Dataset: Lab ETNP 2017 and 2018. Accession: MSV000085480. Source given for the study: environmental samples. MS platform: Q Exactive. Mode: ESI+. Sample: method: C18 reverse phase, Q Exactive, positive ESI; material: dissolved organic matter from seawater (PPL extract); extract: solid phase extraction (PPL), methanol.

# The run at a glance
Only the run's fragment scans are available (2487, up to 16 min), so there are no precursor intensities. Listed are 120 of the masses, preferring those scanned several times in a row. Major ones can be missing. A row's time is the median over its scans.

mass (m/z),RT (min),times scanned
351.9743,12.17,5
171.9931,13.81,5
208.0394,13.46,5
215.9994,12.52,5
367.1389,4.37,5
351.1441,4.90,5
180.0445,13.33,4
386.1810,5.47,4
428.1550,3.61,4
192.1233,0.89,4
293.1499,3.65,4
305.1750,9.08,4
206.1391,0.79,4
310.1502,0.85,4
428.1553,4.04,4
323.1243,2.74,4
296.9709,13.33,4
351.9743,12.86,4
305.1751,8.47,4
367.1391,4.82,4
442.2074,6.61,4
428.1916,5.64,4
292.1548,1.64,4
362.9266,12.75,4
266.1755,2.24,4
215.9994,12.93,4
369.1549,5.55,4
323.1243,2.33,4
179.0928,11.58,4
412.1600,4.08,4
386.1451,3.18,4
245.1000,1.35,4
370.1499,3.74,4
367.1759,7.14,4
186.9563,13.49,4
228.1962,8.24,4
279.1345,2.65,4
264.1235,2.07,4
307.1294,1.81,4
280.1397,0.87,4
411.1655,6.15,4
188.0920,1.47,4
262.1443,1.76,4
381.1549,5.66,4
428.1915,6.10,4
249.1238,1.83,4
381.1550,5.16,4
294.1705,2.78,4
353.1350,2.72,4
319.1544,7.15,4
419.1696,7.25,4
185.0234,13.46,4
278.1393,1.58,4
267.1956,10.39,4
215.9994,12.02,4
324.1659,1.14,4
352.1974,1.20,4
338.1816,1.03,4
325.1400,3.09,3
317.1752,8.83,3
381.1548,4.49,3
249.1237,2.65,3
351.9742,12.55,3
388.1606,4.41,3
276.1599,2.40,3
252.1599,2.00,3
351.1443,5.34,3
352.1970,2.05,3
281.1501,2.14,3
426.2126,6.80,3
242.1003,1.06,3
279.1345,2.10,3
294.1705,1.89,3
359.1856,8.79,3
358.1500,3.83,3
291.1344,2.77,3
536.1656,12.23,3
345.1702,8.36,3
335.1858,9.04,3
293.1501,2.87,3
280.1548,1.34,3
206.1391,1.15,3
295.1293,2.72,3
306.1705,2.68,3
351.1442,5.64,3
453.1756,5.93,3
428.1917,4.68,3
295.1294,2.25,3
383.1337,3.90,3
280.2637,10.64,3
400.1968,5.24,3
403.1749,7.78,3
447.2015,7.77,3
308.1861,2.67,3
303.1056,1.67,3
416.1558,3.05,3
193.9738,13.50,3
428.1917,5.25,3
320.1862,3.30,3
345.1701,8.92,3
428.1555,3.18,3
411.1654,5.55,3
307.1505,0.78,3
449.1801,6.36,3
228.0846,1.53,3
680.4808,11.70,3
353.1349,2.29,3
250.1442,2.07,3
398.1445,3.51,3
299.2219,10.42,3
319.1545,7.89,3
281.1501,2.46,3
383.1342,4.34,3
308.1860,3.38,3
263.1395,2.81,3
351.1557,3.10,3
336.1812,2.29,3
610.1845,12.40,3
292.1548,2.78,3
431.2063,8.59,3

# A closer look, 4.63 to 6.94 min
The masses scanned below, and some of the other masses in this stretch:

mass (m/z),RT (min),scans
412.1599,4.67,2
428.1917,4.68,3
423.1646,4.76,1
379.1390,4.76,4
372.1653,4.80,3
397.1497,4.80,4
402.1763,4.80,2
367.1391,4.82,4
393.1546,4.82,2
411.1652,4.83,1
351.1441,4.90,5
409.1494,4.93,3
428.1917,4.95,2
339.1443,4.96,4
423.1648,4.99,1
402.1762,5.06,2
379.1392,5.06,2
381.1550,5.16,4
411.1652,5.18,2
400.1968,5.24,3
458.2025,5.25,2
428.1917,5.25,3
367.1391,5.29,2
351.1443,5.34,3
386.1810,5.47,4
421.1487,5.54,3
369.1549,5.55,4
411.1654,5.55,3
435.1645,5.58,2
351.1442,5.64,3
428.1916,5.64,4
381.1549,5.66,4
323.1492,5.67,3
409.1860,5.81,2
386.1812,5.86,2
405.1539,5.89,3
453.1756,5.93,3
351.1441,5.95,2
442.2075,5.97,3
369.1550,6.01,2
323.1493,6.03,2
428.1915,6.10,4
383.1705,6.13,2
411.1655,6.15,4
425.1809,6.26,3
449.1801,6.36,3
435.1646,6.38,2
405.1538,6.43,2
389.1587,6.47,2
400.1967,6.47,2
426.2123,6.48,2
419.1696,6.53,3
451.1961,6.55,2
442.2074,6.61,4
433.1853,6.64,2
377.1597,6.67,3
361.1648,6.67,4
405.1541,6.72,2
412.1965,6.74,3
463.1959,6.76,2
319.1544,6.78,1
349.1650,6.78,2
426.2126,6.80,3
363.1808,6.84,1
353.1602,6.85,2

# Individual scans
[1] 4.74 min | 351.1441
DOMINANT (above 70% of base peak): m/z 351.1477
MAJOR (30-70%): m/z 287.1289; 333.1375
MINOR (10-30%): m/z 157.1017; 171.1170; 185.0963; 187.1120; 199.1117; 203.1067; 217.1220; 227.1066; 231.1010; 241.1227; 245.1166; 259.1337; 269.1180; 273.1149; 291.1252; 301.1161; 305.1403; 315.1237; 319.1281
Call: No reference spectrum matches. No confident formula. Losses from the precursor: 2 H2O to 315.1237, CH2O2 + H2O to 287.1289. Fragments with one fitting formula: 171.1170 C13H15+, 157.1017 C12H13+.

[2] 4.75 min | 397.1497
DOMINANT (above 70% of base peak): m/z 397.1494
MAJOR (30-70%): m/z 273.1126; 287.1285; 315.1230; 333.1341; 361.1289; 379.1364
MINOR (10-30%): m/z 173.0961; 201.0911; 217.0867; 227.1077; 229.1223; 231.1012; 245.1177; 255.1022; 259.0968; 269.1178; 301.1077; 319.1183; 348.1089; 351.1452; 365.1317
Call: Ion C19H25O9+, likely [M+H]+ of C19H24O9; structure open.
Assigned peaks:
173.0961 = C12H13O+
201.0911 = C13H13O2+
217.0867 = C13H13O3+
227.1077 = C15H15O2+
229.1223 = C15H17O2+
231.1012 = C14H15O3+
245.1177 = C15H17O3+
255.1022 = C16H15O3+
259.0968 = C15H15O4+
269.1178 = C17H17O3+
273.1126 = C16H17O4+
287.1285 = C17H19O4+
301.1077 = C17H17O5+
315.1230 = C18H19O5+
319.1183 = C17H19O6+ loss of C2H6O3
333.1341 = C18H21O6+ loss of CH2O2 + H2O
351.1452 = C18H23O7+ loss of CH2O2
361.1289 = C19H21O7+ loss of 2 H2O
397.1494 = C19H25O9+ precursor

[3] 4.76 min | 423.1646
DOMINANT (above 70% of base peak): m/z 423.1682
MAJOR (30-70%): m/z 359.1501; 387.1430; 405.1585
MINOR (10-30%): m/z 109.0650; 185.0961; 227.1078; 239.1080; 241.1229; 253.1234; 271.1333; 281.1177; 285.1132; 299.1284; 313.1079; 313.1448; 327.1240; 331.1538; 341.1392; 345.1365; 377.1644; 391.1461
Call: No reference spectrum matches. No confident formula. Losses from the precursor: 2 H2O to 387.1430. Fragments with one fitting formula: 109.0650 C7H9O+.

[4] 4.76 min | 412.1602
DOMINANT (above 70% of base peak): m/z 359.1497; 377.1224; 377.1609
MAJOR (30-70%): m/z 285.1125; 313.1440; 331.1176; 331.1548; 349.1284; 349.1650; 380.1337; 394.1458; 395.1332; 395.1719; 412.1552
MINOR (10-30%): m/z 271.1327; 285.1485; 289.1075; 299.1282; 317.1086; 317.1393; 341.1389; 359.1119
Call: Composition C19H26NO9+; not identified further.
Assigned peaks:
271.1327 = C17H19O3+
285.1125 = C17H17O4+
285.1485 = C18H21O3+
289.1075 = C16H17O5+
299.1282 = C18H19O4+
317.1393 = C18H21O5+ loss of CH5NO4
331.1176 = C18H19O6+
349.1284 = C18H21O7+ loss of CH5NO2
359.1119 = C19H19O7+ loss of 2 H2O + NH3
380.1337 = C18H22NO8+ loss of CH4O
395.1332 = C19H23O9+ loss of NH3

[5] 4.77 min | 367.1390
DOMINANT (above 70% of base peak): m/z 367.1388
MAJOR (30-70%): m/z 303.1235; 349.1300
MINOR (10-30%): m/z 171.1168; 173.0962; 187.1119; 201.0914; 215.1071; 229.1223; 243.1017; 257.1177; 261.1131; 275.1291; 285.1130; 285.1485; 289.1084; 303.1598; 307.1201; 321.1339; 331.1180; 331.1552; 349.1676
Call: Ion C18H23O8+, likely [M+H]+ of C18H22O8; structure open.
Assigned peaks:
171.1168 = C13H15+
173.0962 = C12H13O+
187.1119 = C13H15O+
201.0914 = C13H13O2+
215.1071 = C14H15O2+
229.1223 = C15H17O2+
243.1017 = C15H15O3+
257.1177 = C16H17O3+
261.1131 = C15H17O4+
275.1291 = C16H19O4+ loss of C2H4O4
285.1130 = C17H17O4+
289.1084 = C16H17O5+ loss of C2H6O3
303.1235 = C17H19O5+ loss of CH2O2 + H2O
321.1339 = C17H21O6+ loss of CH2O2
331.1180 = C18H19O6+ loss of 2 H2O
367.1388 = C18H23O8+ precursor

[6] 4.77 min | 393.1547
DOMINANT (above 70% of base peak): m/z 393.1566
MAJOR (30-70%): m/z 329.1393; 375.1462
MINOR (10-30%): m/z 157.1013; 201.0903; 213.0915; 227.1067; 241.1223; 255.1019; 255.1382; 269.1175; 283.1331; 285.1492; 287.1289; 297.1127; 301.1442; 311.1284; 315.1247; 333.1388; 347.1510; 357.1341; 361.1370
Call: Ion C20H25O8+, likely [M+H]+ of C20H24O8; structure open.
Assigned peaks:
157.1013 = C12H13+
201.0903 = C13H13O2+
213.0915 = C14H13O2+
227.1067 = C15H15O2+
241.1223 = C16H17O2+
255.1019 = C16H15O3+
255.1382 = C17H19O2+
269.1175 = C17H17O3+
283.1331 = C18H19O3+
285.1492 = C18H21O3+
287.1289 = C17H19O4+
297.1127 = C18H17O4+
301.1442 = C18H21O4+ loss of C2H4O4
311.1284 = C19H19O4+
329.1393 = C19H21O5+ loss of CH2O2 + H2O
357.1341 = C20H21O6+ loss of 2 H2O
393.1566 = C20H25O8+ precursor

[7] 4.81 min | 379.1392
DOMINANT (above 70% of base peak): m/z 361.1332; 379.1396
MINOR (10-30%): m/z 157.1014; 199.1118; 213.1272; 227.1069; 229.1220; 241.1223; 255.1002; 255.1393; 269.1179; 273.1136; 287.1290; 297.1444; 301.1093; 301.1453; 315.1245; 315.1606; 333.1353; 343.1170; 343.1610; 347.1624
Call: Ion C19H23O8+, likely [M+H]+ of C19H22O8; structure open.

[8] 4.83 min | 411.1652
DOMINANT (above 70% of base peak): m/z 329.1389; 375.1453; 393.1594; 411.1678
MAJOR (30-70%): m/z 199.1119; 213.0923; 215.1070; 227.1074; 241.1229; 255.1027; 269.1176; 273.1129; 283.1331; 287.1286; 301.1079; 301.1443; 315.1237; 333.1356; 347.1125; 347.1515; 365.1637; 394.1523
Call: [M+H]+ of C20H26O9; a weak lead is Bruceine D, CC1=CC(=O)C(O)C2(C)C1CC1OC(=O)C(O)C3(O)C4(C)OCC13C2C(O)C4O or something close to it.
Assigned peaks:
199.1119 = C14H15O+
215.1070 = C14H15O2+
227.1074 = C15H15O2+
241.1229 = C16H17O2+
269.1176 = C17H17O3+
273.1129 = C16H17O4+
283.1331 = C18H19O3+
287.1286 = C17H19O4+
301.1079 = C17H17O5+
301.1443 = C18H21O4+
315.1237 = C18H19O5+
329.1389 = C19H21O5+
347.1125 = C18H19O7+
375.1453 = C20H23O7+ loss of 2 H2O
411.1678 = C20H27O9+ precursor

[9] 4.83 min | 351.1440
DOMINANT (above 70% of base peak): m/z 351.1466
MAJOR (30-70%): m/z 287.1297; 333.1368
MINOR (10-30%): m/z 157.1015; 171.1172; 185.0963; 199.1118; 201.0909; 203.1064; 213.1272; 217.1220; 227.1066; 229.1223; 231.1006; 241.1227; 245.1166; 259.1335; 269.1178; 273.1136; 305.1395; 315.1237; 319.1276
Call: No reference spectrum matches. No confident formula. Losses from the precursor: 2 H2O to 315.1237, CH2O2 to 305.1395. Fragments with one fitting formula: 171.1172 C13H15+, 157.1015 C12H13+.

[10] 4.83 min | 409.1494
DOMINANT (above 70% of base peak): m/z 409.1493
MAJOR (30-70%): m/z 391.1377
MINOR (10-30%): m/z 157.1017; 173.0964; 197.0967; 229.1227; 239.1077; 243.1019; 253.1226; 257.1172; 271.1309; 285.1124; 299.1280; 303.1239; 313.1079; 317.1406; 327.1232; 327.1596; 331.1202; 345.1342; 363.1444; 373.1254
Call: Composition C20H25O9+; not identified further.
Assigned peaks:
157.1017 = C12H13+
173.0964 = C12H13O+
197.0967 = C14H13O+
229.1227 = C15H17O2+
239.1077 = C16H15O2+
243.1019 = C15H15O3+
253.1226 = C17H17O2+
257.1172 = C16H17O3+
285.1124 = C17H17O4+
299.1280 = C18H19O4+
303.1239 = C17H19O5+
313.1079 = C18H17O5+
327.1232 = C19H19O5+
345.1342 = C19H21O6+ loss of CH2O2 + H2O
363.1444 = C19H23O7+ loss of CH2O2
409.1493 = C20H25O9+ precursor

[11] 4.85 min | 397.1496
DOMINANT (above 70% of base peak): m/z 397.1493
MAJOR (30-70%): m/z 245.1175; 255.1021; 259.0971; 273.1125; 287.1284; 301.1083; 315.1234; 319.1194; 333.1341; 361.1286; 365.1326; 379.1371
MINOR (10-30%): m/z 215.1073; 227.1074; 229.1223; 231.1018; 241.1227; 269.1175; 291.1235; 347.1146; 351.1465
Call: Ion C19H25O9+, likely [M+H]+ of C19H24O9; structure open.
Assigned peaks:
215.1073 = C14H15O2+
227.1074 = C15H15O2+
229.1223 = C15H17O2+
231.1018 = C14H15O3+
241.1227 = C16H17O2+
245.1175 = C15H17O3+
255.1021 = C16H15O3+
259.0971 = C15H15O4+
269.1175 = C17H17O3+
273.1125 = C16H17O4+
287.1284 = C17H19O4+
291.1235 = C16H19O5+
301.1083 = C17H17O5+
315.1234 = C18H19O5+
333.1341 = C18H21O6+ loss of CH2O2 + H2O
361.1286 = C19H21O7+ loss of 2 H2O
397.1493 = C19H25O9+ precursor

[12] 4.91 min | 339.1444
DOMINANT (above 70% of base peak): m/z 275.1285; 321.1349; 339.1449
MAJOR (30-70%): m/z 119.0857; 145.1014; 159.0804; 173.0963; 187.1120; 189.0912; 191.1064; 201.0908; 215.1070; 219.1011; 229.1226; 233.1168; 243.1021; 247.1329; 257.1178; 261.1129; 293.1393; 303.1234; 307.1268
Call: Ion C17H23O7+, likely [M+H]+ of C17H22O7; structure open.
Assigned peaks:
119.0857 = C9H11+
145.1014 = C11H13+
159.0804 = C11H11O+
173.0963 = C12H13O+
187.1120 = C13H15O+
189.0912 = C12H13O2+
191.1064 = C12H15O2+
201.0908 = C13H13O2+
215.1070 = C14H15O2+
219.1011 = C13H15O3+
229.1226 = C15H17O2+
233.1168 = C14H17O3+
243.1021 = C15H15O3+
247.1329 = C15H19O3+ loss of C2H4O4
257.1178 = C16H17O3+
261.1129 = C15H17O4+ loss of C2H6O3
275.1285 = C16H19O4+ loss of CH2O2 + H2O
293.1393 = C16H21O5+ loss of CH2O2
303.1234 = C17H19O5+ loss of 2 H2O
339.1449 = C17H23O7+ precursor

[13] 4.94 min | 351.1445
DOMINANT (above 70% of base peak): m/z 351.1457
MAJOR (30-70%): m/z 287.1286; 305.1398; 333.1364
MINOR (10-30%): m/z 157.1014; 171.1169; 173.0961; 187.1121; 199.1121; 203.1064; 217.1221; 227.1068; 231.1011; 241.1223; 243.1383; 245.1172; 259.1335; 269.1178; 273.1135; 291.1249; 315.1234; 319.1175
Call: Ion C18H23O7+, likely [M+H]+ of C18H22O7; structure open.
Assigned peaks:
157.1014 = C12H13+
171.1169 = C13H15+
173.0961 = C12H13O+
187.1121 = C13H15O+
199.1121 = C14H15O+
203.1064 = C13H15O2+
217.1221 = C14H17O2+
227.1068 = C15H15O2+
231.1011 = C14H15O3+
241.1223 = C16H17O2+
243.1383 = C16H19O2+
245.1172 = C15H17O3+
259.1335 = C16H19O3+ loss of C2H4O4
269.1178 = C17H17O3+
273.1135 = C16H17O4+ loss of C2H6O3
287.1286 = C17H19O4+ loss of CH2O2 + H2O
305.1398 = C17H21O5+ loss of CH2O2
315.1234 = C18H19O5+ loss of 2 H2O
319.1175 = C17H19O6+ loss of CH4O
351.1457 = C18H23O7+ precursor

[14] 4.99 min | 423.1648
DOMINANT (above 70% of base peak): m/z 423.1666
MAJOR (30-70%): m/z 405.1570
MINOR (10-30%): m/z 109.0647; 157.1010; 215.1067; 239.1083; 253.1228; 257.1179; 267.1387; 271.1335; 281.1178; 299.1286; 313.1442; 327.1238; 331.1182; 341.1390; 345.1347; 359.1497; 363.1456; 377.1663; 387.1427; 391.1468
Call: Ion C21H27O9+, likely [M+H]+ of C21H26O9; structure open.
Assigned peaks:
109.0647 = C7H9O+
157.1010 = C12H13+
215.1067 = C14H15O2+
253.1228 = C17H17O2+
257.1179 = C16H17O3+
267.1387 = C18H19O2+
271.1335 = C17H19O3+
281.1178 = C18H17O3+
299.1286 = C18H19O4+
313.1442 = C19H21O4+
327.1238 = C19H19O5+
331.1182 = C18H19O6+ loss of C3H8O3
341.1390 = C20H21O5+
345.1347 = C19H21O6+ loss of C2H6O3
359.1497 = C20H23O6+ loss of CH2O2 + H2O
423.1666 = C21H27O9+ precursor

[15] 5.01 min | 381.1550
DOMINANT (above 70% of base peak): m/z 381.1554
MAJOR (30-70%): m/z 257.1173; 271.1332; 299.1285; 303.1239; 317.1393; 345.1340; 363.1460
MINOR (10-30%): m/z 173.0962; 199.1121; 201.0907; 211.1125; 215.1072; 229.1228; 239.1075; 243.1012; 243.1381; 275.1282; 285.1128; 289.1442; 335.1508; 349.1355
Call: Ion C19H25O8+, likely [M+H]+ of C19H24O8; structure open.
Assigned peaks:
173.0962 = C12H13O+
199.1121 = C14H15O+
201.0907 = C13H13O2+
211.1125 = C15H15O+
215.1072 = C14H15O2+
229.1228 = C15H17O2+
239.1075 = C16H15O2+
243.1012 = C15H15O3+
243.1381 = C16H19O2+
257.1173 = C16H17O3+
271.1332 = C17H19O3+
275.1282 = C16H19O4+
285.1128 = C17H17O4+
289.1442 = C17H21O4+ loss of C2H4O4
299.1285 = C18H19O4+
303.1239 = C17H19O5+ loss of C2H6O3
317.1393 = C18H21O5+ loss of CH2O2 + H2O
345.1340 = C19H21O6+ loss of 2 H2O
381.1554 = C19H25O8+ precursor

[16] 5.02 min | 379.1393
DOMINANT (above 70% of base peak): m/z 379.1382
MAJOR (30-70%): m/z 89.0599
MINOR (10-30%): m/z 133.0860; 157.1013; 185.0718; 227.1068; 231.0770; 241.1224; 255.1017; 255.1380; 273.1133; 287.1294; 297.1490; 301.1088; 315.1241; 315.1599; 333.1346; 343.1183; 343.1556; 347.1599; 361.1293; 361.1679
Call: Tentative composition C19H23O8+.
Assigned peaks:
89.0599 = C4H9O2+
133.0860 = C6H13O3+
157.1013 = C12H13+
227.1068 = C15H15O2+
241.1224 = C16H17O2+
255.1017 = C16H15O3+
255.1380 = C17H19O2+
273.1133 = C16H17O4+
315.1241 = C18H19O5+ loss of CH2O2 + H2O
333.1346 = C18H21O6+ loss of CH2O2
343.1183 = C19H19O6+ loss of 2 H2O
361.1293 = C19H21O7+ loss of H2O
379.1382 = C19H23O8+ precursor

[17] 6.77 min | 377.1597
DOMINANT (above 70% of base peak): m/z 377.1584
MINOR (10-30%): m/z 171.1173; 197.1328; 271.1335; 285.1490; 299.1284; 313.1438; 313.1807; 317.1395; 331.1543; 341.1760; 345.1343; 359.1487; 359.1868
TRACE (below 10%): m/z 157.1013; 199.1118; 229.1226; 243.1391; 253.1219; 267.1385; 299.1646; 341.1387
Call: Composition C20H25O7+; not identified further.
Assigned peaks:
157.1013 = C12H13+
171.1173 = C13H15+
197.1328 = C15H17+
199.1118 = C14H15O+
229.1226 = C15H17O2+
243.1391 = C16H19O2+
253.1219 = C17H17O2+
267.1385 = C18H19O2+
271.1335 = C17H19O3+
285.1490 = C18H21O3+ loss of C2H4O4
299.1284 = C18H19O4+ loss of C2H6O3
299.1646 = C19H23O3+ loss of CH2O4
313.1438 = C19H21O4+ loss of CH2O2 + H2O
317.1395 = C18H21O5+ loss of C2H4O2
331.1543 = C19H23O5+ loss of CH2O2
341.1387 = C20H21O5+ loss of 2 H2O
345.1343 = C19H21O6+ loss of CH4O
359.1487 = C20H23O6+ loss of H2O
377.1584 = C20H25O7+ precursor

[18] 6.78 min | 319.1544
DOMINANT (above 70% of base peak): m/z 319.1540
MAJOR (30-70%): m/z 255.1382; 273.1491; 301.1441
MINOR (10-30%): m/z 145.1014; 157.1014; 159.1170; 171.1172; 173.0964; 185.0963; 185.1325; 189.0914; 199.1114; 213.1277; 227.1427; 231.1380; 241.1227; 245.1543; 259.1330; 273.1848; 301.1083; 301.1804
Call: Composition C18H23O5+; not identified further.
Assigned peaks:
145.1014 = C11H13+
157.1014 = C12H13+
159.1170 = C12H15+
171.1172 = C13H15+
173.0964 = C12H13O+
185.0963 = C13H13O+
185.1325 = C14H17+
189.0914 = C12H13O2+
199.1114 = C14H15O+
213.1277 = C15H17O+
227.1427 = C16H19O+ loss of C2H4O4
231.1380 = C15H19O2+ loss of C3H4O3
241.1227 = C16H17O2+ loss of C2H6O3
245.1543 = C16H21O2+ loss of C2H2O3
255.1382 = C17H19O2+ loss of CH2O2 + H2O
259.1330 = C16H19O3+ loss of C2H4O2
273.1491 = C17H21O3+ loss of CH2O2
301.1441 = C18H21O4+ loss of H2O
319.1540 = C18H23O5+ precursor

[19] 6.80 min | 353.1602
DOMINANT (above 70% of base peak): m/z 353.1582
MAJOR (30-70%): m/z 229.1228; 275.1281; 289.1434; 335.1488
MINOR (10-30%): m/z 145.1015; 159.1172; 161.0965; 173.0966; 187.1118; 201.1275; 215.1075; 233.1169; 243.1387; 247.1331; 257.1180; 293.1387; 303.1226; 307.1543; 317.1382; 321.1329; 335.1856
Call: Ion C18H25O7+, likely [M+H]+ of C18H24O7; structure open.
Assigned peaks:
145.1015 = C11H13+
159.1172 = C12H15+
161.0965 = C11H13O+
173.0966 = C12H13O+
187.1118 = C13H15O+
201.1275 = C14H17O+
215.1075 = C14H15O2+
229.1228 = C15H17O2+
233.1169 = C14H17O3+
243.1387 = C16H19O2+
247.1331 = C15H19O3+
257.1180 = C16H17O3+
275.1281 = C16H19O4+ loss of C2H6O3
289.1434 = C17H21O4+ loss of CH2O2 + H2O
293.1387 = C16H21O5+ loss of C2H4O2
303.1226 = C17H19O5+
307.1543 = C17H23O5+ loss of CH2O2
317.1382 = C18H21O5+ loss of 2 H2O
321.1329 = C17H21O6+ loss of CH4O
335.1488 = C18H23O6+ loss of H2O
353.1582 = C18H25O7+ precursor

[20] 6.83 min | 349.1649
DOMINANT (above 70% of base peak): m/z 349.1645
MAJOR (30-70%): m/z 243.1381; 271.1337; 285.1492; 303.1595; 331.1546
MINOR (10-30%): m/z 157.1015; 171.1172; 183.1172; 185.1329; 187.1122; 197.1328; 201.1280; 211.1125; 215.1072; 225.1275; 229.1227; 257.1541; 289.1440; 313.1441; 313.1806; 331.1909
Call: Composition C19H25O6+; not identified further.
Assigned peaks:
157.1015 = C12H13+
171.1172 = C13H15+
183.1172 = C14H15+
185.1329 = C14H17+
187.1122 = C13H15O+
197.1328 = C15H17+
201.1280 = C14H17O+
211.1125 = C15H15O+
215.1072 = C14H15O2+
225.1275 = C16H17O+
229.1227 = C15H17O2+
243.1381 = C16H19O2+
257.1541 = C17H21O2+ loss of C2H4O4
271.1337 = C17H19O3+ loss of C2H6O3
285.1492 = C18H21O3+ loss of CH2O2 + H2O
289.1440 = C17H21O4+ loss of C2H4O2
303.1595 = C18H23O4+ loss of CH2O2
313.1441 = C19H21O4+ loss of 2 H2O
331.1546 = C19H23O5+ loss of H2O
349.1645 = C19H25O6+ precursor

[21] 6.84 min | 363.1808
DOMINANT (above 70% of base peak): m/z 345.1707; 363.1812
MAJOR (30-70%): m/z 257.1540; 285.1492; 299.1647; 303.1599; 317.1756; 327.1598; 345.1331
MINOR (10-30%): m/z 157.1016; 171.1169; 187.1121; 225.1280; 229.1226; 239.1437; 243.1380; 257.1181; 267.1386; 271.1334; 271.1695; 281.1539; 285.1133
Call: Composition C20H27O6+; not identified further.
Assigned peaks:
157.1016 = C12H13+
171.1169 = C13H15+
187.1121 = C13H15O+
225.1280 = C16H17O+
229.1226 = C15H17O2+
239.1437 = C17H19O+
243.1380 = C16H19O2+
257.1181 = C16H17O3+
257.1540 = C17H21O2+
267.1386 = C18H19O2+
271.1334 = C17H19O3+ loss of C3H8O3
271.1695 = C18H23O2+ loss of C2H4O4
281.1539 = C19H21O2+
285.1133 = C17H17O4+
285.1492 = C18H21O3+ loss of C2H6O3
299.1647 = C19H23O3+ loss of CH2O2 + H2O
303.1599 = C18H23O4+ loss of C2H4O2
317.1756 = C19H25O4+ loss of CH2O2
327.1598 = C20H23O4+ loss of 2 H2O
345.1707 = C20H25O5+ loss of H2O
363.1812 = C20H27O6+ precursor

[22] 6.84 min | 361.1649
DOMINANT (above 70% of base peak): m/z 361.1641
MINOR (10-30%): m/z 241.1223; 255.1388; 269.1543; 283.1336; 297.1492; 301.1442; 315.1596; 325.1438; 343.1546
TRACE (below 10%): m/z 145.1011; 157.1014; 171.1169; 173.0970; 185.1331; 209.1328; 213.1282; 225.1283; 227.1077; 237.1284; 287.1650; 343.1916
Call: Composition C20H25O6+; not identified further.
Assigned peaks:
145.1011 = C11H13+
157.1014 = C12H13+
171.1169 = C13H15+
173.0970 = C12H13O+
185.1331 = C14H17+
209.1328 = C16H17+
213.1282 = C15H17O+
225.1283 = C16H17O+
227.1077 = C15H15O2+
237.1284 = C17H17O+
241.1223 = C16H17O2+
255.1388 = C17H19O2+
269.1543 = C18H21O2+ loss of C2H4O4
283.1336 = C18H19O3+ loss of C2H6O3
287.1650 = C18H23O3+ loss of C2H2O3
297.1492 = C19H21O3+ loss of CH2O2 + H2O
301.1442 = C18H21O4+ loss of C2H4O2
315.1596 = C19H23O4+ loss of CH2O2
325.1438 = C20H21O4+ loss of 2 H2O
343.1546 = C20H23O5+ loss of H2O
361.1641 = C20H25O6+ precursor

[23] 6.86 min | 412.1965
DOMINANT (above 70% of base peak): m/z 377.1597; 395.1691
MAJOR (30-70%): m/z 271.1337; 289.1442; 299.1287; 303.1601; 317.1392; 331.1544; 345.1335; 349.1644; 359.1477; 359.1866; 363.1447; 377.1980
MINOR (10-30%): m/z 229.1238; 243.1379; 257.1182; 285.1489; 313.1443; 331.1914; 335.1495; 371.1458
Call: Ion C20H30NO8+, likely [M+NH4]+ of C20H26O8; structure open.
Assigned peaks:
243.1379 = C16H19O2+
271.1337 = C17H19O3+
285.1489 = C18H21O3+
289.1442 = C17H21O4+
299.1287 = C18H19O4+
303.1601 = C18H23O4+
313.1443 = C19H21O4+
317.1392 = C18H21O5+
331.1544 = C19H23O5+
335.1495 = C18H23O6+ loss of C2H7NO2
345.1335 = C19H21O6+
349.1644 = C19H25O6+ loss of CH5NO2
363.1447 = C19H23O7+
377.1597 = C20H25O7+ loss of H2O + NH3

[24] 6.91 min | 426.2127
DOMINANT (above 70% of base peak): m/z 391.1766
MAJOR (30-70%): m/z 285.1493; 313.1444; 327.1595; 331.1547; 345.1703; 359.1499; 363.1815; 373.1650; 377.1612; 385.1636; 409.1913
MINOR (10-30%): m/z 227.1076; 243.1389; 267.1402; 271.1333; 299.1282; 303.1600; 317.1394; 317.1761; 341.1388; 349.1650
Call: Ion C21H32NO8+, likely [M+NH4]+ of C21H28O8; structure open.
Assigned peaks:
227.1076 = C15H15O2+
243.1389 = C16H19O2+
285.1493 = C18H21O3+
299.1282 = C18H19O4+
303.1600 = C18H23O4+
313.1444 = C19H21O4+
317.1394 = C18H21O5+
317.1761 = C19H25O4+
327.1595 = C20H23O4+
331.1547 = C19H23O5+
341.1388 = C20H21O5+
345.1703 = C20H25O5+
349.1650 = C19H25O6+ loss of C2H7NO2
359.1499 = C20H23O6+
363.1815 = C20H27O6+ loss of CH5NO2
373.1650 = C21H25O6+ loss of 2 H2O + NH3
377.1612 = C20H25O7+
391.1766 = C21H27O7+ loss of H2O + NH3

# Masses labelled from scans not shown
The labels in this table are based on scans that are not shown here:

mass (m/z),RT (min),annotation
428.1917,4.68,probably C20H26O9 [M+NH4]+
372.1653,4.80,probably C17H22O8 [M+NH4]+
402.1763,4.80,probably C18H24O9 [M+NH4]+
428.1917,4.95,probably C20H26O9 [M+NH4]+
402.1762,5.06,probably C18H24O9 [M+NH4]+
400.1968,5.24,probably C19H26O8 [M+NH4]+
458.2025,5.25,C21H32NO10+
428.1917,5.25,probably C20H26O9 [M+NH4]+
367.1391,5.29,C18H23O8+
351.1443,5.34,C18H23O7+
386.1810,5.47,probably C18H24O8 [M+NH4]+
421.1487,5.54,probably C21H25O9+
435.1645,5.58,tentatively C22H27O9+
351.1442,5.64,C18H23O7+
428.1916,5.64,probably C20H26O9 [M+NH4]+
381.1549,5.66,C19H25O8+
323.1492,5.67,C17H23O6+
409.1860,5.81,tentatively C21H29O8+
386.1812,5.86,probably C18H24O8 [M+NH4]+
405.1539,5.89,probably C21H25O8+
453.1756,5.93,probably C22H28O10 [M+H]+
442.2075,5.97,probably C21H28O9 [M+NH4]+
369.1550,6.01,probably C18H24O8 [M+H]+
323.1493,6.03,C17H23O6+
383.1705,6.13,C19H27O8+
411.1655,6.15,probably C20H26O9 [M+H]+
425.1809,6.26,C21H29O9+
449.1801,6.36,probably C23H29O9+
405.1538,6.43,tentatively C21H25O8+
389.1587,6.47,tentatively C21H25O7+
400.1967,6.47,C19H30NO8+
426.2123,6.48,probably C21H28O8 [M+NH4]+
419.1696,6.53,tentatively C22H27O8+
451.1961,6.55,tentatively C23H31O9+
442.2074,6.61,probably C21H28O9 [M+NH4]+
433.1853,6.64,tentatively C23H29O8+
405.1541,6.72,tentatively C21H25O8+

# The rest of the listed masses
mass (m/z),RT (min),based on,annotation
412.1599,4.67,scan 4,C19H26NO9+
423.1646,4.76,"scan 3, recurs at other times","no label (perhaps background, or a peak's tail)"
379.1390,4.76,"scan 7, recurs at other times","probably C19H22O8 [M+H]+ (perhaps background, or a peak's tail)"
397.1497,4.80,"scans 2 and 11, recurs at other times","probably C19H24O9 [M+H]+ (perhaps background, or a peak's tail)"
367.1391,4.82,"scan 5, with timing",probably [M+H-H2O]+ of the molecule that gives 402.1763 (C18H24O9)
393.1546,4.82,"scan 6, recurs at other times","probably C20H24O8 [M+H]+ (perhaps background, or a peak's tail)"
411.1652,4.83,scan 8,"tentatively Bruceine D or an isomer, C20H26O9 [M+H]+"
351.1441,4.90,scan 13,probably C18H22O7 [M+H]+
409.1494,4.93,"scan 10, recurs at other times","C20H25O9+ (perhaps background, or a peak's tail)"
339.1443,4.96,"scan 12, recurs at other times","probably C17H22O7 [M+H]+ (perhaps background, or a peak's tail)"
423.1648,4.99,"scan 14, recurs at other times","probably C21H26O9 [M+H]+ (perhaps background, or a peak's tail)"
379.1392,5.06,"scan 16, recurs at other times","tentatively C19H23O8+ (perhaps background, or a peak's tail)"
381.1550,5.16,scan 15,probably C19H24O8 [M+H]+
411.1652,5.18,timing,probably [M+H]+ of the molecule that gives 428.1917 (C20H26O9)
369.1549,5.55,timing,probably [M+H]+ of the molecule that gives 386.1810 (C18H24O8)
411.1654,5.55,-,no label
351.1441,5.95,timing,probably [M+H-H2O]+ of the molecule that gives 369.1550 (C18H24O8)
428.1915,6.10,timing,probably [M+NH4]+ of the molecule that gives 411.1655 (C20H26O9)
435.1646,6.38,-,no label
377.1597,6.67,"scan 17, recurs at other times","C20H25O7+ (perhaps background, or a peak's tail)"
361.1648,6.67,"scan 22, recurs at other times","C20H25O6+ (perhaps background, or a peak's tail)"
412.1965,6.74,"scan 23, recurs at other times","probably C20H26O8 [M+NH4]+ (perhaps background, or a peak's tail)"
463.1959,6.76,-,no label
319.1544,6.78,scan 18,C18H23O5+
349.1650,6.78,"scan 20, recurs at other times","C19H25O6+ (perhaps background, or a peak's tail)"
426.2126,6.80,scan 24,probably C21H28O8 [M+NH4]+
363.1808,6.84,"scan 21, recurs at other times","C20H27O6+ (perhaps background, or a peak's tail)"
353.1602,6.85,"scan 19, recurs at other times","probably C18H24O7 [M+H]+ (perhaps background, or a peak's tail)"

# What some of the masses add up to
- At 4.80 min, 2 masses probably come from one molecule, C18H24O9: 402.1763 [M+NH4]+ and 367.1391 [M+H-H2O]+.
- At 5.25 min, 2 masses probably come from one molecule, C20H26O9: 428.1917 [M+NH4]+ and 411.1652 [M+H]+.
- At 5.47 min, 2 masses probably come from one molecule, C18H24O8: 386.1810 [M+NH4]+ and 369.1549 [M+H]+.
- At 6.01 min, 2 masses probably come from one molecule, C18H24O8: 369.1550 [M+H]+ and 351.1441 [M+H-H2O]+.
- At 6.15 min, 2 masses probably come from one molecule, C20H26O9: 411.1655 [M+H]+ and 428.1915 [M+NH4]+.